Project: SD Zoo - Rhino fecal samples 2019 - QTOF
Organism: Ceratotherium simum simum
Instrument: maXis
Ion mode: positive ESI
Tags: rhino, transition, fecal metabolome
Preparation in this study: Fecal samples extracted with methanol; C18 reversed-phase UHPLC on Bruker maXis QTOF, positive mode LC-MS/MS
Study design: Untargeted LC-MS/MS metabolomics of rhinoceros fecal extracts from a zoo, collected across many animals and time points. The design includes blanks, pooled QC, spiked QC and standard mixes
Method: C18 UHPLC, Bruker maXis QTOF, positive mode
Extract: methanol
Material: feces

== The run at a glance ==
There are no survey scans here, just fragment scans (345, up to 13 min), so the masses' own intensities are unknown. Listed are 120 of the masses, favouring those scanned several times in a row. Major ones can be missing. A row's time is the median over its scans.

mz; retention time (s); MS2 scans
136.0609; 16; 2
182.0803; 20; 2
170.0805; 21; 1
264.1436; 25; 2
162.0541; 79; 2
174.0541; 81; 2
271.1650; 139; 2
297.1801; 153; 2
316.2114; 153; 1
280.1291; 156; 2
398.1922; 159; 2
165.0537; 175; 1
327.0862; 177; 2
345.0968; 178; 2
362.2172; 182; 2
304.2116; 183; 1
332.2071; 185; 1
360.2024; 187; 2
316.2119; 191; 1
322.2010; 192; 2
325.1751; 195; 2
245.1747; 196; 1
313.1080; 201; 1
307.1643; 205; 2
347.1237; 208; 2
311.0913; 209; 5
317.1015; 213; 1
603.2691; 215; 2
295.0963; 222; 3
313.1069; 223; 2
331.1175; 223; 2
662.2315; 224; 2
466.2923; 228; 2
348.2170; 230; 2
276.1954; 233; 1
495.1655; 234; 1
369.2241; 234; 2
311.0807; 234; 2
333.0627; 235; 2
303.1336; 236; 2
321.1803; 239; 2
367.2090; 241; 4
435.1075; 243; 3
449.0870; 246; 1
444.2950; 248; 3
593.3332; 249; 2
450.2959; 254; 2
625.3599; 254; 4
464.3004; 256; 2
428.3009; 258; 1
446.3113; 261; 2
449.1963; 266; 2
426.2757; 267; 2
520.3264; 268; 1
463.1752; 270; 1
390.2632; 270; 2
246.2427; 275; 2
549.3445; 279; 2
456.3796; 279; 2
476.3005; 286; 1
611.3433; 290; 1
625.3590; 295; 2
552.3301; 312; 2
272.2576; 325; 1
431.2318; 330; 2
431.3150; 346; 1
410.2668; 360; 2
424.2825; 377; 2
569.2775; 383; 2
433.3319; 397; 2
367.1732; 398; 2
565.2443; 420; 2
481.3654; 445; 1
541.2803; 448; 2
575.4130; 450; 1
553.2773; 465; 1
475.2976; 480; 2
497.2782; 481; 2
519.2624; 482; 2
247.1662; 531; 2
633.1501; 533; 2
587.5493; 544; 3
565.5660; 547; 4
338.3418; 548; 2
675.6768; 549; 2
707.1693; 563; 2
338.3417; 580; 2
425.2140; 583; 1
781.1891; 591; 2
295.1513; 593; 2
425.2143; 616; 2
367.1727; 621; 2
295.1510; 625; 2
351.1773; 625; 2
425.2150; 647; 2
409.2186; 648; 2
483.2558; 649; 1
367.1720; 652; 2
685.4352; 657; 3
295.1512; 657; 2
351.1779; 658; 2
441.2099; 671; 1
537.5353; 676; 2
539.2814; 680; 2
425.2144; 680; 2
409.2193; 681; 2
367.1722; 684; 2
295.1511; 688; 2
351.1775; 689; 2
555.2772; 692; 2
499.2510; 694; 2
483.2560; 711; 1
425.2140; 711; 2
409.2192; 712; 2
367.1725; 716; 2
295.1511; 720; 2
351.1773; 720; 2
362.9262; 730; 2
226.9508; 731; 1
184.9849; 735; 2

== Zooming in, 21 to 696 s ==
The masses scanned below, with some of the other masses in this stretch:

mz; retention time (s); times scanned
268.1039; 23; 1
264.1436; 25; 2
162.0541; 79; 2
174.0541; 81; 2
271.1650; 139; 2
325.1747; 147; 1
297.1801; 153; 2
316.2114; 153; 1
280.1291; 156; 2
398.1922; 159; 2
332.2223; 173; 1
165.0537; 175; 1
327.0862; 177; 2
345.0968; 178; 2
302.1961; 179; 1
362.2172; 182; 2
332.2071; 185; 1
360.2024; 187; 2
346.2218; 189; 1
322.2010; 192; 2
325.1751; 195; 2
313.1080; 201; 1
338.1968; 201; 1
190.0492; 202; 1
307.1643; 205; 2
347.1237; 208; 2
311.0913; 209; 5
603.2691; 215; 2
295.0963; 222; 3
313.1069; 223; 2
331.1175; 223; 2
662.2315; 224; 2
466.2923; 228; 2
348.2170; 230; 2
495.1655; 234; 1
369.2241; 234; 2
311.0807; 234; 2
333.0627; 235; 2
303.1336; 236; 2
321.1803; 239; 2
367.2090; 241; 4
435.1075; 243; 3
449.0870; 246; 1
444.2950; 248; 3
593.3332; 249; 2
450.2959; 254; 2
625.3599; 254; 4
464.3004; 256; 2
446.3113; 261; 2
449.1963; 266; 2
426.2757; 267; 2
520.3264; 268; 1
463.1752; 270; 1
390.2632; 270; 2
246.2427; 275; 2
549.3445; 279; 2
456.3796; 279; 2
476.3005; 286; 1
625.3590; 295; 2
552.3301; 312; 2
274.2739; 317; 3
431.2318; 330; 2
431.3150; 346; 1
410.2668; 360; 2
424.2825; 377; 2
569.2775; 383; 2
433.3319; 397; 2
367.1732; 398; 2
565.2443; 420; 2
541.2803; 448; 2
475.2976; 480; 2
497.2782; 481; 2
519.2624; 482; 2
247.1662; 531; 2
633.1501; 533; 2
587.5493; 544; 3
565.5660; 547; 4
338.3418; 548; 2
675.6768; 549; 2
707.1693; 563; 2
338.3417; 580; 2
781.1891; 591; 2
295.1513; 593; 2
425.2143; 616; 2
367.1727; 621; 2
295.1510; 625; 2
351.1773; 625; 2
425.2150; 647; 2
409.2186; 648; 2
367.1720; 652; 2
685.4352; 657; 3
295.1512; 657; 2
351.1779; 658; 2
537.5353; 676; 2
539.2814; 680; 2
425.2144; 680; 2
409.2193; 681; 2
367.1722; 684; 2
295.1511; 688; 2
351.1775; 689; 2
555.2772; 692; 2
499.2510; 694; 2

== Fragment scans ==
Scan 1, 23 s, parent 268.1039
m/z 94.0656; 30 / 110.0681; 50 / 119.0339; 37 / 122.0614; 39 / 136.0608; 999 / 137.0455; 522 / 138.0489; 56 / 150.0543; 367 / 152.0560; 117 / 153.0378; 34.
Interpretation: [M+H]+ of C10H13N5O4; best candidate, uncertain: Adenosine, Nc1ncnc2c1ncn2C1OC(CO)C(O)C1O. Class: Purine nucleosides.
Chance of each structure for C10H13N5O4 [M+H]+: Adenosine, Nc1ncnc2c1ncn2C1OC(CO)C(O)C1O 0.64 | 2'-Deoxyguanosine, N=c1nc(O)c2ncn(C3CC(O)C(CO)O3)c2[nH]1 0.03 | not listed 0.33
Fragment ions: 136.0608 = C5H6N5+ (loss of C5H8O4) | 137.0455 = C5H5N4O+ (loss of C5H9NO3) | 150.0543 = C8H8NO2+ (loss of C2H6N4O2)

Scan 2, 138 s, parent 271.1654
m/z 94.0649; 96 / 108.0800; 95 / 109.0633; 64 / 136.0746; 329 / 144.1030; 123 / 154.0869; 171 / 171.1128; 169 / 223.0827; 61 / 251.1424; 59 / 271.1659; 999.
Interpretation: Small ions: 108.0800 C7H10N+, 94.0649 C6H8N+.

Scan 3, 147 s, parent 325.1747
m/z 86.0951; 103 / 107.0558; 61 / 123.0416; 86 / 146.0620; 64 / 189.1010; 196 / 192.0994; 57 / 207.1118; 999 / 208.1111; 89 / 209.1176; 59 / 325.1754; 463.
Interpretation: Tentative formulas, best first: C16H25N2O5+ 0.16. Small ions: 86.0951 C5H12N+.

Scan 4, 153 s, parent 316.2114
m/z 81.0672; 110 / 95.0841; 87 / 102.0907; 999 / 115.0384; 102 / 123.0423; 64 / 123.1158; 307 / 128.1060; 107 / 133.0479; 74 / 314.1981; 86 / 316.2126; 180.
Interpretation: Likely formula C16H29NO5 ([M+H]+, ion C16H30NO5+). Class: Fatty Acyls.
Chance of each structure for C16H29NO5 [M+H]+: COC(=O)CCC(=O)OCCN1C(C)(C)CC(O)CC1(C)C 0.11 | CC1(C)CC(OC(=O)CCCC(=O)O)CC(C)(C)N1CCO (in silico) 0.03 | COC(=O)CCC(=O)OC1CC(C)(C)N(CCO)C(C)(C)C1 (in silico) 0.03 | not listed 0.83
Fragment ions: 95.0841 = C7H11+ | 102.0907 = C5H12NO+ | 115.0384 = C5H7O3+ | 123.0423 = C7H7O2+ | 123.1158 = C9H15+ (loss of C7H15NO5) | 128.1060 = C7H14NO+ (loss of C9H16O4) | 133.0479 = C5H9O4+ (loss of C11H21NO) | 316.2126 = C16H30NO5+ (precursor)

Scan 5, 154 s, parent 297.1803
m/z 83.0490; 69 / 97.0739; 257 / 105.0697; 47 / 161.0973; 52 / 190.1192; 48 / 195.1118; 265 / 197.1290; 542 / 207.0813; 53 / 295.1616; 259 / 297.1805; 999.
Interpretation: The ion is C15H25N2O4+. This scan alone may not settle the call.

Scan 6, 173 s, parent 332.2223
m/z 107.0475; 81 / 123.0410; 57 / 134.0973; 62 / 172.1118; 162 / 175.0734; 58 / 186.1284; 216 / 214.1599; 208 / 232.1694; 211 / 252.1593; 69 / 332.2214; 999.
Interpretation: Ion formula probably C20H30NO3+.

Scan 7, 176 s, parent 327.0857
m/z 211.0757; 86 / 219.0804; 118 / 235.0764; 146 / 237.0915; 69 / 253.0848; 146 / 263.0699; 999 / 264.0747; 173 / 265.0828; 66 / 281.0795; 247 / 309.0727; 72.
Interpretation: Likely formula C18H14O6 ([M+H]+, ion C18H15O6+).
Fragment ions: 219.0804 = C16H11O+ (loss of C2H4O5) | 253.0848 = C16H13O3+ (loss of C2H2O3) | 263.0699 = C17H11O3+ (loss of CH2O2 + H2O) | 265.0828 = C17H13O3+ (loss of CH2O3) | 281.0795 = C17H13O4+ (loss of CH2O2) | 309.0727 = C18H13O5+ (loss of H2O)

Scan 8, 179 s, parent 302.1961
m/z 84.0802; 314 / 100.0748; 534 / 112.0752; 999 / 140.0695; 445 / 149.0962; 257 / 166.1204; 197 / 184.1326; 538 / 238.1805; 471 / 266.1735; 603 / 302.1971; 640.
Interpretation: Tentative formulas, best first: C15H28NO5+ 0.84. The first would be C15H27NO5 as [M+H]+. Assuming C15H28NO5+: peaks explained: 266.1735 C15H24NO3+, 184.1326 C10H18NO2+, 166.1204 C10H16NO+, 140.0695 C7H10NO2+, 112.0752 C6H10NO+, 100.0748 C5H10NO+, 84.0802 C5H10N+. Losses from the precursor: 2 H2O to 266.1735.

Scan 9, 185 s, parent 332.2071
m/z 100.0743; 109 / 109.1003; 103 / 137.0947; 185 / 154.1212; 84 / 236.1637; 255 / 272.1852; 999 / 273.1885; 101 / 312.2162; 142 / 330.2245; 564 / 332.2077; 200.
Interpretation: Ion formula probably C16H30NO6+. This scan alone may not settle the call.
Fragment ions: 100.0743 = C5H10NO+ | 109.1003 = C8H13+ | 137.0947 = C9H13O+ (loss of C7H17NO5) | 154.1212 = C9H16NO+ (loss of C7H14O5) | 236.1637 = C14H22NO2+ | 272.1852 = C14H26NO4+ (loss of C2H4O2) | 332.2077 = C16H30NO6+ (precursor)

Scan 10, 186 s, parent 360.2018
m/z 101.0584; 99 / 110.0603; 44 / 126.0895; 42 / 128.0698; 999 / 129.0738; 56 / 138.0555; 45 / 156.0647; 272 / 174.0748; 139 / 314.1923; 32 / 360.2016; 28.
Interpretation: Likely formula C17H29NO7 ([M+H]+, ion C17H30NO7+). Class: Carboxylic acids and derivatives.
Fragment ions: 101.0584 = C5H9O2+ | 110.0603 = C6H8NO+ | 126.0895 = C7H12NO+ | 128.0698 = C6H10NO2+ | 156.0647 = C7H10NO3+ | 174.0748 = C7H12NO4+ (loss of C10H18O3) | 360.2016 = C17H30NO7+ (precursor)

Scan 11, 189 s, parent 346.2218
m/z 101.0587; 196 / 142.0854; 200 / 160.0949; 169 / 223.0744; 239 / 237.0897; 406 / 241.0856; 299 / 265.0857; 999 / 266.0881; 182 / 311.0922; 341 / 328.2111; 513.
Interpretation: Ion formula probably C17H32NO6+. This scan alone may not settle the call. Much of the strong signal is not assigned to this ion.

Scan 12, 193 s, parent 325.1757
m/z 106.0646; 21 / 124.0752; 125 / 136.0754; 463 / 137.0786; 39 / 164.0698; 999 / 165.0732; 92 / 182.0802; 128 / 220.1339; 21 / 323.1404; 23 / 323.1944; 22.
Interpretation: Likely formula C16H24N2O5 ([M+H]+, ion C16H25N2O5+). This scan alone may not settle the call.
Fragment ions: 124.0752 = C7H10NO+ | 136.0754 = C8H10NO+ (loss of C8H15NO4) | 164.0698 = C9H10NO2+ (loss of C7H15NO3) | 182.0802 = C9H12NO3+ (loss of C7H13NO2)

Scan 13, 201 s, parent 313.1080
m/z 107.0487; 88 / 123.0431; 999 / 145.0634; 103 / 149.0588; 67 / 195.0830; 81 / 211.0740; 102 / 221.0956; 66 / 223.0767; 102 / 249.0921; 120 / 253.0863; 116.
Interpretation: Likely formula C18H16O5 ([M+H]+, ion C18H17O5+).
Fragment ions: 107.0487 = C7H7O+ | 123.0431 = C7H7O2+ (loss of C11H10O3) | 145.0634 = C10H9O+ (loss of C8H8O4) | 149.0588 = C9H9O2+ (loss of C9H8O3) | 211.0740 = C14H11O2+ (loss of C4H6O3) | 221.0956 = C16H13O+ (loss of C2H4O4)

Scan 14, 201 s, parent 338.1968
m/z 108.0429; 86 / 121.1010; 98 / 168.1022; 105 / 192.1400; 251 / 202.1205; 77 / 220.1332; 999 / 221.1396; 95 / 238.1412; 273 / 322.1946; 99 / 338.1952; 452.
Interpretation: Likely formula C18H27NO5 ([M+H]+, ion C18H28NO5+). This scan alone may not settle the call.
Fragment ions: 108.0429 = C6H6NO+ | 121.1010 = C9H13+ | 202.1205 = C13H16NO+ (loss of C5H12O4) | 220.1332 = C13H18NO2+ (loss of C5H10O3) | 238.1412 = C13H20NO3+ (loss of C5H8O2) | 338.1952 = C18H28NO5+ (precursor)

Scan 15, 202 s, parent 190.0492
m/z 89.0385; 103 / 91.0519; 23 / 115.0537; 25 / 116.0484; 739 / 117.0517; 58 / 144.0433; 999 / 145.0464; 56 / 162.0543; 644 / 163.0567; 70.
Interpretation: Tentatively Kynurenic acid, O=C(O)c1cc(=O)c2ccccc2[nH]1 or a related isomer (C10H7NO3, [M+H]+). Class: Quinolines and derivatives.
Chance of each structure for C10H7NO3 [M+H]+: Kynurenic acid, O=C(O)c1cc(=O)c2ccccc2[nH]1 0.48 | 8-hydroxy-2-quinolinecarboxylic acid, O=C(O)c1ccc2cccc(O)c2n1 0.05 | not listed 0.47
Fragment ions: 89.0385 = C7H5+ (loss of C3H3NO3) | 116.0484 = C8H6N+ (loss of C2H2O3) | 144.0433 = C9H6NO+ (loss of CH2O2) | 162.0543 = C9H8NO2+ (loss of CO)

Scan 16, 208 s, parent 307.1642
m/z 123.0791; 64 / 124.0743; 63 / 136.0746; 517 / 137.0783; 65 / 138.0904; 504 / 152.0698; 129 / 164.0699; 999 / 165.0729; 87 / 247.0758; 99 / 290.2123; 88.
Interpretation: Ion formula probably C16H23N2O4+. This scan alone may not settle the call.
Fragment ions: 123.0791 = C8H11O+ (loss of C8H12N2O3) | 124.0743 = C7H10NO+ (loss of C9H13NO3) | 136.0746 = C8H10NO+ (loss of C8H13NO3) | 138.0904 = C8H12NO+ (loss of C8H11NO3) | 152.0698 = C8H10NO2+ (loss of C8H13NO2) | 164.0699 = C9H10NO2+ (loss of C7H13NO2)

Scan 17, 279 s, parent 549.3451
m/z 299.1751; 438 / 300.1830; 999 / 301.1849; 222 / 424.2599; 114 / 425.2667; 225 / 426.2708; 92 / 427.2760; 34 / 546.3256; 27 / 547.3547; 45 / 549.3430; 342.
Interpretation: Tentative formulas, best first: C32H45N4O4+ 0.09.

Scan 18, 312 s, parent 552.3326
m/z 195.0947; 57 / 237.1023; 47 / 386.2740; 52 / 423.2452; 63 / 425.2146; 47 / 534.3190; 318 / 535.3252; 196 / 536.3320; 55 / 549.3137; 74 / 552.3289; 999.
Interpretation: Ion formula probably C33H46NO6+. This scan alone may not settle the call.
Fragment ions: 534.3190 = C33H44NO5+ (loss of H2O) | 552.3289 = C33H46NO6+ (precursor)

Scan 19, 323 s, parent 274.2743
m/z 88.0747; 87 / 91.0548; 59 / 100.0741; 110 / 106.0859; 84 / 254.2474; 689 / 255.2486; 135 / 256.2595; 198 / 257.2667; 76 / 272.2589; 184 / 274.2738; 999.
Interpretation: The ion is C16H36NO2+.

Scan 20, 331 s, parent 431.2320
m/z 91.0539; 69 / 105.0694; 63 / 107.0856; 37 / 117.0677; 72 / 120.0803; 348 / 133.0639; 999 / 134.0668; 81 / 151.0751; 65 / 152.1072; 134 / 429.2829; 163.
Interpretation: Ion formula probably C27H31N2O3+.
Chance of each structure for C27H30N2O3 [M+H]+: Cc1cc(C)cc(C(=O)NC(Cc2ccccc2)C(=O)NC(CO)Cc2ccccc2)c1 (in silico) 0.11 | not listed 0.89
Fragment ions: 91.0539 = C7H7+ | 105.0694 = C8H9+ | 117.0677 = C9H9+ | 120.0803 = C8H10N+ | 133.0639 = C9H9O+ | 151.0751 = C9H11O2+

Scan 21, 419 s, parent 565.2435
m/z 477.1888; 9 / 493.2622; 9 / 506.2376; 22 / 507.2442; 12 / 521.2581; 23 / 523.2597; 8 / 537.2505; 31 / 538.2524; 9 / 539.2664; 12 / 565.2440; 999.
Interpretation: Ion formula probably C33H33N4O5+. This scan alone may not settle the call.

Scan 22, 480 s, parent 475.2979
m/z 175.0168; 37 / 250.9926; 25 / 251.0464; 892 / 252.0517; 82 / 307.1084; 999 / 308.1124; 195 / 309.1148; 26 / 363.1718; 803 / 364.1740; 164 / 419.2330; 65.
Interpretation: Likely formula C28H43O4P ([M+H]+, ion C28H44O4P+). Class: Organic phosphoric acids and derivatives.
Fragment ions: 307.1084 = C16H20O4P+ (loss of C12H24) | 363.1718 = C20H28O4P+ (loss of C8H16) | 419.2330 = C24H36O4P+ (loss of C4H8)

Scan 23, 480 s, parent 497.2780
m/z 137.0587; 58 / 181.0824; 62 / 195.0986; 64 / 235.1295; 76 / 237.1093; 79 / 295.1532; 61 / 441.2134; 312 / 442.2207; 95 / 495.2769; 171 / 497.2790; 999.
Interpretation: Elutes with scan 22, and the two masses fit one molecule, C28H43O4P, as [M+H]+ there and [M+Na]+ here. Without that clue: [M+H]+ of C24H40N4O5S; best candidate, uncertain: Cc1c(C)c(S(=O)(=O)NC(N)=NCCCC(N)C(=O)OC(C)(C)C)c(C)c2c1OC(C)(C)CC2. This scan alone may not settle the call.
Chance of each structure for C24H40N4O5S [M+H]+: Cc1c(C)c(S(=O)(=O)NC(N)=NCCCC(N)C(=O)OC(C)(C)C)c(C)c2c1OC(C)(C)CC2 0.53 | not listed 0.47
Fragment ions: 137.0587 = C8H9O2+ | 237.1093 = C13H17O4+ | 441.2134 = C20H33N4O5S+ (loss of C4H8)

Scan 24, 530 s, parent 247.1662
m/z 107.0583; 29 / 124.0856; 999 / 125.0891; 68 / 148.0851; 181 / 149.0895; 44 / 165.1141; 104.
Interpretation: Ion formula probably C12H19N6+.
Fragment ions: 124.0856 = C6H10N3+ (loss of C6H9N3) | 148.0851 = C8H10N3+ (loss of C4H9N3)

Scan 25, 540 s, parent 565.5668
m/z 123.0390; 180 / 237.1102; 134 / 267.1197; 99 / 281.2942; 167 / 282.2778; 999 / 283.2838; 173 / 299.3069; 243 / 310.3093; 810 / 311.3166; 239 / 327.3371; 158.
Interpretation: [M+H]+ of C36H72N2O2; probably N-[2-(hexadecanoylamino)ethyl]octadecanamide, CCCCCCCCCCCCCCCCCC(=O)NCCNC(=O)CCCCCCCCCCCCCCC or a near isomer.
Fragment ions: 281.2942 = C18H37N2+ | 282.2778 = C18H36NO+ | 310.3093 = C20H40NO+ | 327.3371 = C20H43N2O+

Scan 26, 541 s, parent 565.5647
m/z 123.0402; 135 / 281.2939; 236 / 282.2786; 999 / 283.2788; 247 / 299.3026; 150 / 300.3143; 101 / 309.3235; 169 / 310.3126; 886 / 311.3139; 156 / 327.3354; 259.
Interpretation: Likely formula C36H72N2O2 ([M+H]+, ion C36H73N2O2+). This scan alone may not settle the call.
Chance of each structure for C36H72N2O2 [M+H]+: N-[2-(hexadecanoylamino)ethyl]octadecanamide, CCCCCCCCCCCCCCCCCC(=O)NCCNC(=O)CCCCCCCCCCCCCCC 0.22 | N-[4-(hexadecanoylamino)butyl]hexadecanamide, CCCCCCCCCCCCCCCC(=O)NCCCCNC(=O)CCCCCCCCCCCCCCC 0.11 | not listed 0.67
Fragment ions: 281.2939 = C18H37N2+ | 282.2786 = C18H36NO+ | 299.3026 = C18H39N2O+ | 309.3235 = C20H41N2+ | 327.3354 = C20H43N2O+

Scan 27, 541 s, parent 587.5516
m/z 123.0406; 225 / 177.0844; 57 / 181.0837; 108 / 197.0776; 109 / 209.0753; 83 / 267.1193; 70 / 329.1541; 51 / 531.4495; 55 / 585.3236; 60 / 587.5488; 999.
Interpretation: Comes out with scan 25, and together they fit one molecule, C36H72N2O2, as [M+H]+ there and [M+Na]+ here. That would make the ion C36H72N2NaO2+.

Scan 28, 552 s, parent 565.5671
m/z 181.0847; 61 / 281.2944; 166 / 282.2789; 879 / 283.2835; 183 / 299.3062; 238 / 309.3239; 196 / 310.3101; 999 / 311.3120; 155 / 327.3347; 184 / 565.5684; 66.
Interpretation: [M+H]+ of C36H72N2O2; probably N-[2-(hexadecanoylamino)ethyl]octadecanamide, CCCCCCCCCCCCCCCCCC(=O)NCCNC(=O)CCCCCCCCCCCCCCC or a near isomer.
Fragment ions: 281.2944 = C18H37N2+ | 282.2789 = C18H36NO+ | 309.3239 = C20H41N2+ | 310.3101 = C20H40NO+ | 327.3347 = C20H43N2O+ | 565.5684 = C36H73N2O2+ (precursor)

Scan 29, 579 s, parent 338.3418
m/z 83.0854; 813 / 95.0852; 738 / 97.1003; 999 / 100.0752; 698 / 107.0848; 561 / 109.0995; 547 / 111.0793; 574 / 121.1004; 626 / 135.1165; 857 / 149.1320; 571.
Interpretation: Likely formula C22H43NO ([M+H]+, ion C22H44NO+). Class: Fatty Acyls.
Fragment ions: 83.0854 = C6H11+ | 95.0852 = C7H11+ | 97.1003 = C7H13+ | 100.0752 = C5H10NO+ | 107.0848 = C8H11+ | 109.0995 = C8H13+ | 111.0793 = C7H11O+ | 121.1004 = C9H13+ | 135.1165 = C10H15+ | 149.1320 = C11H17+

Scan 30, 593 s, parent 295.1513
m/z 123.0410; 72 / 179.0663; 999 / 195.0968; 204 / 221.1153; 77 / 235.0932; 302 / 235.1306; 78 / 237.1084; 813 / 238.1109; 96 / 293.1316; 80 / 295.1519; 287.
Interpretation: Ion formula probably C14H24NaO5+.
Chance of each structure for C14H24O5 [M+Na]+: 1,2-bis[(4S)-2,2-dimethyl-1,3-dioxolan-4-yl]but-3-en-2-ol, C=CC(O)(CC1COC(C)(C)O1)C1COC(C)(C)O1 0.16 | not listed 0.84
Fragment ions: 123.0410 = C5H8NaO2+ (loss of C9H16O3) | 179.0663 = C8H12NaO3+ (loss of C6H12O2) | 195.0968 = C9H16NaO3+ (loss of C5H8O2) | 221.1153 = C13H17O3+ | 235.0932 = C11H16NaO4+ (loss of C3H8O) | 235.1306 = C14H19O3+ | 295.1519 = C14H24NaO5+ (precursor)

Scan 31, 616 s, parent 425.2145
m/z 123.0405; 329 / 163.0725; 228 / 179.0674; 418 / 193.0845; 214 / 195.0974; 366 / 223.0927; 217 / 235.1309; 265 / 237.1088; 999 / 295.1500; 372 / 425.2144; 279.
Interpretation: Likely formula C20H34O8 ([M+Na]+, ion C20H34NaO8+).
Fragment ions: 123.0405 = C5H8NaO2+ | 163.0725 = C8H12NaO2+ | 193.0845 = C11H13O3+ | 195.0974 = C9H16NaO3+ | 223.0927 = C10H16NaO4+ | 235.1309 = C14H19O3+ | 425.2144 = C20H34NaO8+ (precursor)

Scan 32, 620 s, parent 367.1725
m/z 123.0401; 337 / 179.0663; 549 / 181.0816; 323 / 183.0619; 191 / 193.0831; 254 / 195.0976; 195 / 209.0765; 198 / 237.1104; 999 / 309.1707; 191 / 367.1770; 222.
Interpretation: Likely formula C17H28O7 ([M+Na]+, ion C17H28NaO7+). This scan alone may not settle the call.
Fragment ions: 123.0401 = C5H8NaO2+ | 179.0663 = C8H12NaO3+ (loss of C9H16O4) | 181.0816 = C8H14NaO3+ (loss of C9H14O4) | 183.0619 = C7H12NaO4+ (loss of C10H16O3) | 195.0976 = C9H16NaO3+ (loss of C8H12O4) | 209.0765 = C9H14NaO4+ (loss of C8H14O3) | 237.1104 = C13H17O4+

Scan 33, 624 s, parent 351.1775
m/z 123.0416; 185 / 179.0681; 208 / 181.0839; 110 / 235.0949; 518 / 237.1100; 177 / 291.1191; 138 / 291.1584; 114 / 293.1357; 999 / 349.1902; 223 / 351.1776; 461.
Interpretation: Likely formula C17H28O6 ([M+Na]+, ion C17H28NaO6+).

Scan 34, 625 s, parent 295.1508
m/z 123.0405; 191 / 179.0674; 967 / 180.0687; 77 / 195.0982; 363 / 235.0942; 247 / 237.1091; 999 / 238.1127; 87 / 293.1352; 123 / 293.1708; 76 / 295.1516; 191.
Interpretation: Ion formula probably C14H24NaO5+.
Chance of each structure for C14H24O5 [M+Na]+: 1,2-bis[(4S)-2,2-dimethyl-1,3-dioxolan-4-yl]but-3-en-2-ol, C=CC(O)(CC1COC(C)(C)O1)C1COC(C)(C)O1 0.16 | not listed 0.84
Fragment ions: 123.0405 = C5H8NaO2+ (loss of C9H16O3) | 179.0674 = C8H12NaO3+ (loss of C6H12O2) | 195.0982 = C9H16NaO3+ (loss of C5H8O2) | 235.0942 = C11H16NaO4+ (loss of C3H8O) | 295.1516 = C14H24NaO5+ (precursor)

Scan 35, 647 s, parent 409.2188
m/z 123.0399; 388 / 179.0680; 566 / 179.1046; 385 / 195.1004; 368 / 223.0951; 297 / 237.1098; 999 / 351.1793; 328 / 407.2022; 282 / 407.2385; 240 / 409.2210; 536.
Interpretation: Tentative formulas, best first: C20H34NaO7+ 0.10.

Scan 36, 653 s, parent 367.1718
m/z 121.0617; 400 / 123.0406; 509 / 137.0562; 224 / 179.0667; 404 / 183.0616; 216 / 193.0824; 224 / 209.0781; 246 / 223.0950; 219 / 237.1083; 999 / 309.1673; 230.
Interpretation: Likely formula C17H28O7 ([M+Na]+, ion C17H28NaO7+). This scan alone may not settle the call.
Fragment ions: 121.0617 = C6H10NaO+ | 123.0406 = C5H8NaO2+ | 137.0562 = C6H10NaO2+ | 179.0667 = C8H12NaO3+ (loss of C9H16O4) | 183.0616 = C7H12NaO4+ (loss of C10H16O3) | 193.0824 = C9H14NaO3+ (loss of C8H14O4) | 223.0950 = C12H15O4+ | 237.1083 = C11H18NaO4+ (loss of C6H10O3)

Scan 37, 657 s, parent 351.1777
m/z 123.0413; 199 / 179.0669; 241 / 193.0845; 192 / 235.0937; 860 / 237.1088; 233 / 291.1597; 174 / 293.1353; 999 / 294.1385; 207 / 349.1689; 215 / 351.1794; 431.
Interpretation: Likely formula C17H28O6 ([M+Na]+, ion C17H28NaO6+).
Fragment ions: 123.0413 = C5H8NaO2+ | 179.0669 = C8H12NaO3+ (loss of C9H16O3) | 193.0845 = C11H13O3+ | 235.0937 = C11H16NaO4+ (loss of C6H12O2)

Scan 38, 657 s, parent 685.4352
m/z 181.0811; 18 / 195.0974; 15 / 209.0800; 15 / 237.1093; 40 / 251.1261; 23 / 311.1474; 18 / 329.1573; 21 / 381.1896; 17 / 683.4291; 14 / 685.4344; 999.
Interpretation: The ion is C42H63NaO4P+. This ion alone may not settle the call.

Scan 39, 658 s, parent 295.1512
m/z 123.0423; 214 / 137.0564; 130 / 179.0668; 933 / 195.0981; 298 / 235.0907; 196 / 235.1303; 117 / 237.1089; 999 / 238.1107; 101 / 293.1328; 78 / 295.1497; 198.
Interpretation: Ion formula probably C14H24NaO5+.
Chance of each structure for C14H24O5 [M+Na]+: 1,2-bis[(4S)-2,2-dimethyl-1,3-dioxolan-4-yl]but-3-en-2-ol, C=CC(O)(CC1COC(C)(C)O1)C1COC(C)(C)O1 0.16 | not listed 0.84
Fragment ions: 123.0423 = C7H7O2+ | 137.0564 = C6H10NaO2+ (loss of C8H14O3) | 179.0668 = C8H12NaO3+ (loss of C6H12O2) | 195.0981 = C9H16NaO3+ (loss of C5H8O2) | 235.0907 = C11H16NaO4+ (loss of C3H8O) | 295.1497 = C14H24NaO5+ (precursor)

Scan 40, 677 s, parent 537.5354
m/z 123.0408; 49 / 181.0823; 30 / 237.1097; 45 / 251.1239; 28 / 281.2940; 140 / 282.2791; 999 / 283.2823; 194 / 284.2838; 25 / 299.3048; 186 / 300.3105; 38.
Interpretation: Tentatively N-[2-(hexadecanoylamino)ethyl]hexadecanamide, CCCCCCCCCCCCCCCC(=O)NCCNC(=O)CCCCCCCCCCCCCCC or a related isomer (C34H68N2O2, [M+H]+). Class: Fatty Acyls.
Fragment ions: 281.2940 = C18H37N2+ | 282.2791 = C18H36NO+ | 299.3048 = C18H39N2O+

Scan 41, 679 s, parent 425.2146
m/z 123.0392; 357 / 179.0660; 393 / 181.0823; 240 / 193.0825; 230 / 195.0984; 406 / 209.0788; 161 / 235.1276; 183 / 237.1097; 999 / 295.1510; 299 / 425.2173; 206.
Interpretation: Likely formula C20H34O8 ([M+Na]+, ion C20H34NaO8+).
Fragment ions: 179.0660 = C8H12NaO3+ | 181.0823 = C8H14NaO3+ | 193.0825 = C9H14NaO3+ | 195.0984 = C9H16NaO3+ | 209.0788 = C11H13O4+ | 235.1276 = C12H20NaO3+ (loss of C8H14O5)

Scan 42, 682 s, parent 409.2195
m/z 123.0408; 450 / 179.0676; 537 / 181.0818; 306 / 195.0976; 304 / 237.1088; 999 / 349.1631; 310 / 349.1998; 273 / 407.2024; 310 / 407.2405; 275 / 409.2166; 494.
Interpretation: Ion formula probably C20H34NaO7+. This spectrum alone may not be enough to confirm it.
Fragment ions: 123.0408 = C5H8NaO2+ | 181.0818 = C8H14NaO3+ | 195.0976 = C9H16NaO3+ | 349.1998 = C20H29O5+ | 409.2166 = C20H34NaO7+ (precursor)

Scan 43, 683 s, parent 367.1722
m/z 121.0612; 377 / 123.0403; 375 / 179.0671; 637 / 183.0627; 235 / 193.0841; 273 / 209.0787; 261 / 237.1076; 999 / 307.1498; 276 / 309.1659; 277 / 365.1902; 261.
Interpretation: Ion formula probably C19H23N6S+. This scan alone may not settle the call. Much of the strong signal is not assigned to this ion.

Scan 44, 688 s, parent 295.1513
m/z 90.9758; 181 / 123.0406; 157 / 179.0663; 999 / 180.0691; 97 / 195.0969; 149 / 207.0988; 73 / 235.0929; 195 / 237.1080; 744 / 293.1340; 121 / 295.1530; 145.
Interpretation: Ion formula probably C14H24NaO5+.
Chance of each structure for C14H24O5 [M+Na]+: 1,2-bis[(4S)-2,2-dimethyl-1,3-dioxolan-4-yl]but-3-en-2-ol, C=CC(O)(CC1COC(C)(C)O1)C1COC(C)(C)O1 0.16 | not listed 0.84
Fragment ions: 123.0406 = C5H8NaO2+ (loss of C9H16O3) | 179.0663 = C8H12NaO3+ (loss of C6H12O2) | 195.0969 = C9H16NaO3+ (loss of C5H8O2) | 235.0929 = C11H16NaO4+ (loss of C3H8O) | 237.1080 = C11H18NaO4+ (loss of C3H6O)

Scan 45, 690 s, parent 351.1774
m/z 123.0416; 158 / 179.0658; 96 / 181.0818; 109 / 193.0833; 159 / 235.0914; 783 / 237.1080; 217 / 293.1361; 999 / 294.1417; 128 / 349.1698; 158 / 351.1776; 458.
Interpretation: Likely formula C17H28O6 ([M+Na]+, ion C17H28NaO6+).
Fragment ions: 123.0416 = C5H8NaO2+ | 179.0658 = C8H12NaO3+ (loss of C9H16O3) | 181.0818 = C8H14NaO3+ (loss of C9H14O3) | 235.0914 = C11H16NaO4+ (loss of C6H12O2) | 237.1080 = C11H18NaO4+ (loss of C6H10O2) | 351.1776 = C17H28NaO6+ (precursor)

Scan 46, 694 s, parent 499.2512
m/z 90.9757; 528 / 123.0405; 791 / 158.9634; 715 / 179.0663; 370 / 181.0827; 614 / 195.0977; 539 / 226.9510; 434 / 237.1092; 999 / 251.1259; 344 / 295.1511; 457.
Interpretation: Ion formula probably C23H40NaO10+. This scan alone may not settle the call.
Fragment ions: 123.0405 = C5H8NaO2+ | 179.0663 = C8H12NaO3+ | 181.0827 = C8H14NaO3+ | 195.0977 = C9H16NaO3+ | 251.1259 = C14H19O4+

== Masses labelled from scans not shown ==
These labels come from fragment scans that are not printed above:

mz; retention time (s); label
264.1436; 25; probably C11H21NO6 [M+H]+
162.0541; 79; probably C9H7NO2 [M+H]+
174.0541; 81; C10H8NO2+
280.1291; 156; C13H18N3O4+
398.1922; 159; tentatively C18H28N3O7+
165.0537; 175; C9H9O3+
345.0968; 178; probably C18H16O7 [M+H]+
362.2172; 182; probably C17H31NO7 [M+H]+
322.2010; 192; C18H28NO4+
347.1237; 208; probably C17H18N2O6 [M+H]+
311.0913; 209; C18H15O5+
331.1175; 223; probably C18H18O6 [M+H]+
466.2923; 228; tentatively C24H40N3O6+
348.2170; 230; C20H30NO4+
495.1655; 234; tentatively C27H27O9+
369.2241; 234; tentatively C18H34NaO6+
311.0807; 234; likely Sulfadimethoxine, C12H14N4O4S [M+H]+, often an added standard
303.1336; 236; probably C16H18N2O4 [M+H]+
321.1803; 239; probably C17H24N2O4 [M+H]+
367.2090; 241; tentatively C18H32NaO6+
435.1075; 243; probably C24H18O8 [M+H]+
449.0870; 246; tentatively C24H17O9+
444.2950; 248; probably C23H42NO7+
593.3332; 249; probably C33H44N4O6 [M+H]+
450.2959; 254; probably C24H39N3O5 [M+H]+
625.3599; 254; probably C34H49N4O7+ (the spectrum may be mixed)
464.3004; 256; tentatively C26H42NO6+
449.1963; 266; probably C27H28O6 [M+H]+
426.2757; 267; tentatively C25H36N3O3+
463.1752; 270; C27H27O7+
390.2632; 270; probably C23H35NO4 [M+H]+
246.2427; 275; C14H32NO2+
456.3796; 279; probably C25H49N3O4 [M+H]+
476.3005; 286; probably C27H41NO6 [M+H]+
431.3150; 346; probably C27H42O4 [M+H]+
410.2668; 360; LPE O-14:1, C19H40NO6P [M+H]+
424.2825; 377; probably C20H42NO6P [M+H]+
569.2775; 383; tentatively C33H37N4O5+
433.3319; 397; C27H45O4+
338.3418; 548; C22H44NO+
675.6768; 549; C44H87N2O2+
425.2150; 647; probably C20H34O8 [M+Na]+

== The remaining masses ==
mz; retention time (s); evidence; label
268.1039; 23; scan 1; tentatively Adenosine, C10H13N5O4 [M+H]+
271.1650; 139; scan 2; unassigned
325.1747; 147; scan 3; unassigned
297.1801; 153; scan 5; probably C15H25N2O4+
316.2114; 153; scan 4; probably C16H29NO5 [M+H]+
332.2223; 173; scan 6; tentatively C20H30NO3+
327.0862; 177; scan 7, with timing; probably [M+H-H2O]+ of the molecule that gives 345.0968 (C18H16O7)
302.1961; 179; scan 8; unassigned
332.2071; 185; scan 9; tentatively C16H30NO6+
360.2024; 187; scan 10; probably C17H29NO7 [M+H]+
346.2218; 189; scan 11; tentatively C17H32NO6+ (the spectrum may be mixed)
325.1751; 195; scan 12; probably C16H24N2O5 [M+H]+
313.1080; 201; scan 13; probably C18H16O5 [M+H]+
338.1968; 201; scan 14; probably C18H27NO5 [M+H]+
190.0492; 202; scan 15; tentatively Kynurenic acid or an isomer, C10H7NO3 [M+H]+
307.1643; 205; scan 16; tentatively C16H23N2O4+
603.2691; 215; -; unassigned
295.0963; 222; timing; probably [M+H-2H2O]+ of the molecule that gives 331.1175 (C18H18O6)
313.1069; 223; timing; probably [M+H-H2O]+ of the molecule that gives 331.1175 (C18H18O6)
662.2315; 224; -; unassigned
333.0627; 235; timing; probably [M+Na]+ of the molecule that gives 311.0807 (likely Sulfadimethoxine), often an added standard
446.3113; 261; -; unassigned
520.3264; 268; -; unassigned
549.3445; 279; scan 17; unassigned
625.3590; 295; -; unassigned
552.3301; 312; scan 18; tentatively C33H46NO6+
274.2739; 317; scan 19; probably C16H36NO2+
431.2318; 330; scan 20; tentatively C27H31N2O3+
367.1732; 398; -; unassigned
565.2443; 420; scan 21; tentatively C33H33N4O5+
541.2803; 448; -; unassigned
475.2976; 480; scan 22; probably C28H43O4P [M+H]+
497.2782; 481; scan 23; tentatively Cc1c(C)c(S(=O)(=O)NC(N)=NCCCC(N)C(=O)OC(C)(C)C)c(C)c2c1OC(C)(C)CC2, C24H40N4O5S [M+H]+
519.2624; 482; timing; probably [M+Na]+ of the molecule that gives 497.2782 (C24H40N4O5S)
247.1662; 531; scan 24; tentatively C12H19N6+
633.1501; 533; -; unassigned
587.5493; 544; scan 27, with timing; probably [M+Na]+ of the molecule that gives 565.5660 (likely N-[2-(hexadecanoylamino)ethyl]octadecanamide or an isomer), usually a lab contaminant
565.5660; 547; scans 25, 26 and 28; likely N-[2-(hexadecanoylamino)ethyl]octadecanamide or an isomer, C36H72N2O2 [M+H]+, usually a lab contaminant
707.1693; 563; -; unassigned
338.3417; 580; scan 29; probably C22H43NO [M+H]+
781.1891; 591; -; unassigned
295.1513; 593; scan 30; tentatively C14H24NaO5+
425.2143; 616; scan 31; probably C20H34O8 [M+Na]+
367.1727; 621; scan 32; probably C17H28O7 [M+Na]+
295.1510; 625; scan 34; tentatively C14H24NaO5+
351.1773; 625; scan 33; probably C17H28O6 [M+Na]+
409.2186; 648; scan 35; unassigned
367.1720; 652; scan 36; probably C17H28O7 [M+Na]+
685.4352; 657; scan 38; probably C42H63NaO4P+
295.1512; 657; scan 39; tentatively C14H24NaO5+
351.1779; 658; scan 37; probably C17H28O6 [M+Na]+
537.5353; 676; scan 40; tentatively N-[2-(hexadecanoylamino)ethyl]hexadecanamide or an isomer, C34H68N2O2 [M+H]+, usually a lab contaminant
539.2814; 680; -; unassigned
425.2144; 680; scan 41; probably C20H34O8 [M+Na]+
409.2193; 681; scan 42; tentatively C20H34NaO7+
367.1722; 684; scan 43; tentatively C19H23N6S+ (the spectrum may be mixed)
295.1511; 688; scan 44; tentatively C14H24NaO5+
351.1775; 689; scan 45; probably C17H28O6 [M+Na]+
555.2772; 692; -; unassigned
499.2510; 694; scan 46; tentatively C23H40NaO10+

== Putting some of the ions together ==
- At 178 s, 2 masses probably come from one molecule, C18H16O7: 345.0968 [M+H]+ and 327.0862 [M+H-H2O]+.
- At 223 s, 3 masses probably come from one molecule, C18H18O6: 331.1175 [M+H]+, 313.1069 [M+H-H2O]+ and 295.0963 [M+H-2H2O]+.
- At 234 s, 2 masses probably come from one molecule, likely Sulfadimethoxine (C12H14N4O4S), often an added standard: 311.0807 [M+H]+ and 333.0627 [M+Na]+.
- At 481 s, 2 masses probably come from one molecule, tentatively Cc1c(C)c(S(=O)(=O)NC(N)=NCCCC(N)C(=O)OC(C)(C)C)c(C)c2c1OC(C)(C)CC2 (C24H40N4O5S): 497.2782 [M+H]+ and 519.2624 [M+Na]+.
- At 547 s, 2 masses probably come from one molecule, likely N-[2-(hexadecanoylamino)ethyl]octadecanamide or an isomer (C36H72N2O2), usually a lab contaminant: 565.5660 [M+H]+ and 587.5493 [M+Na]+.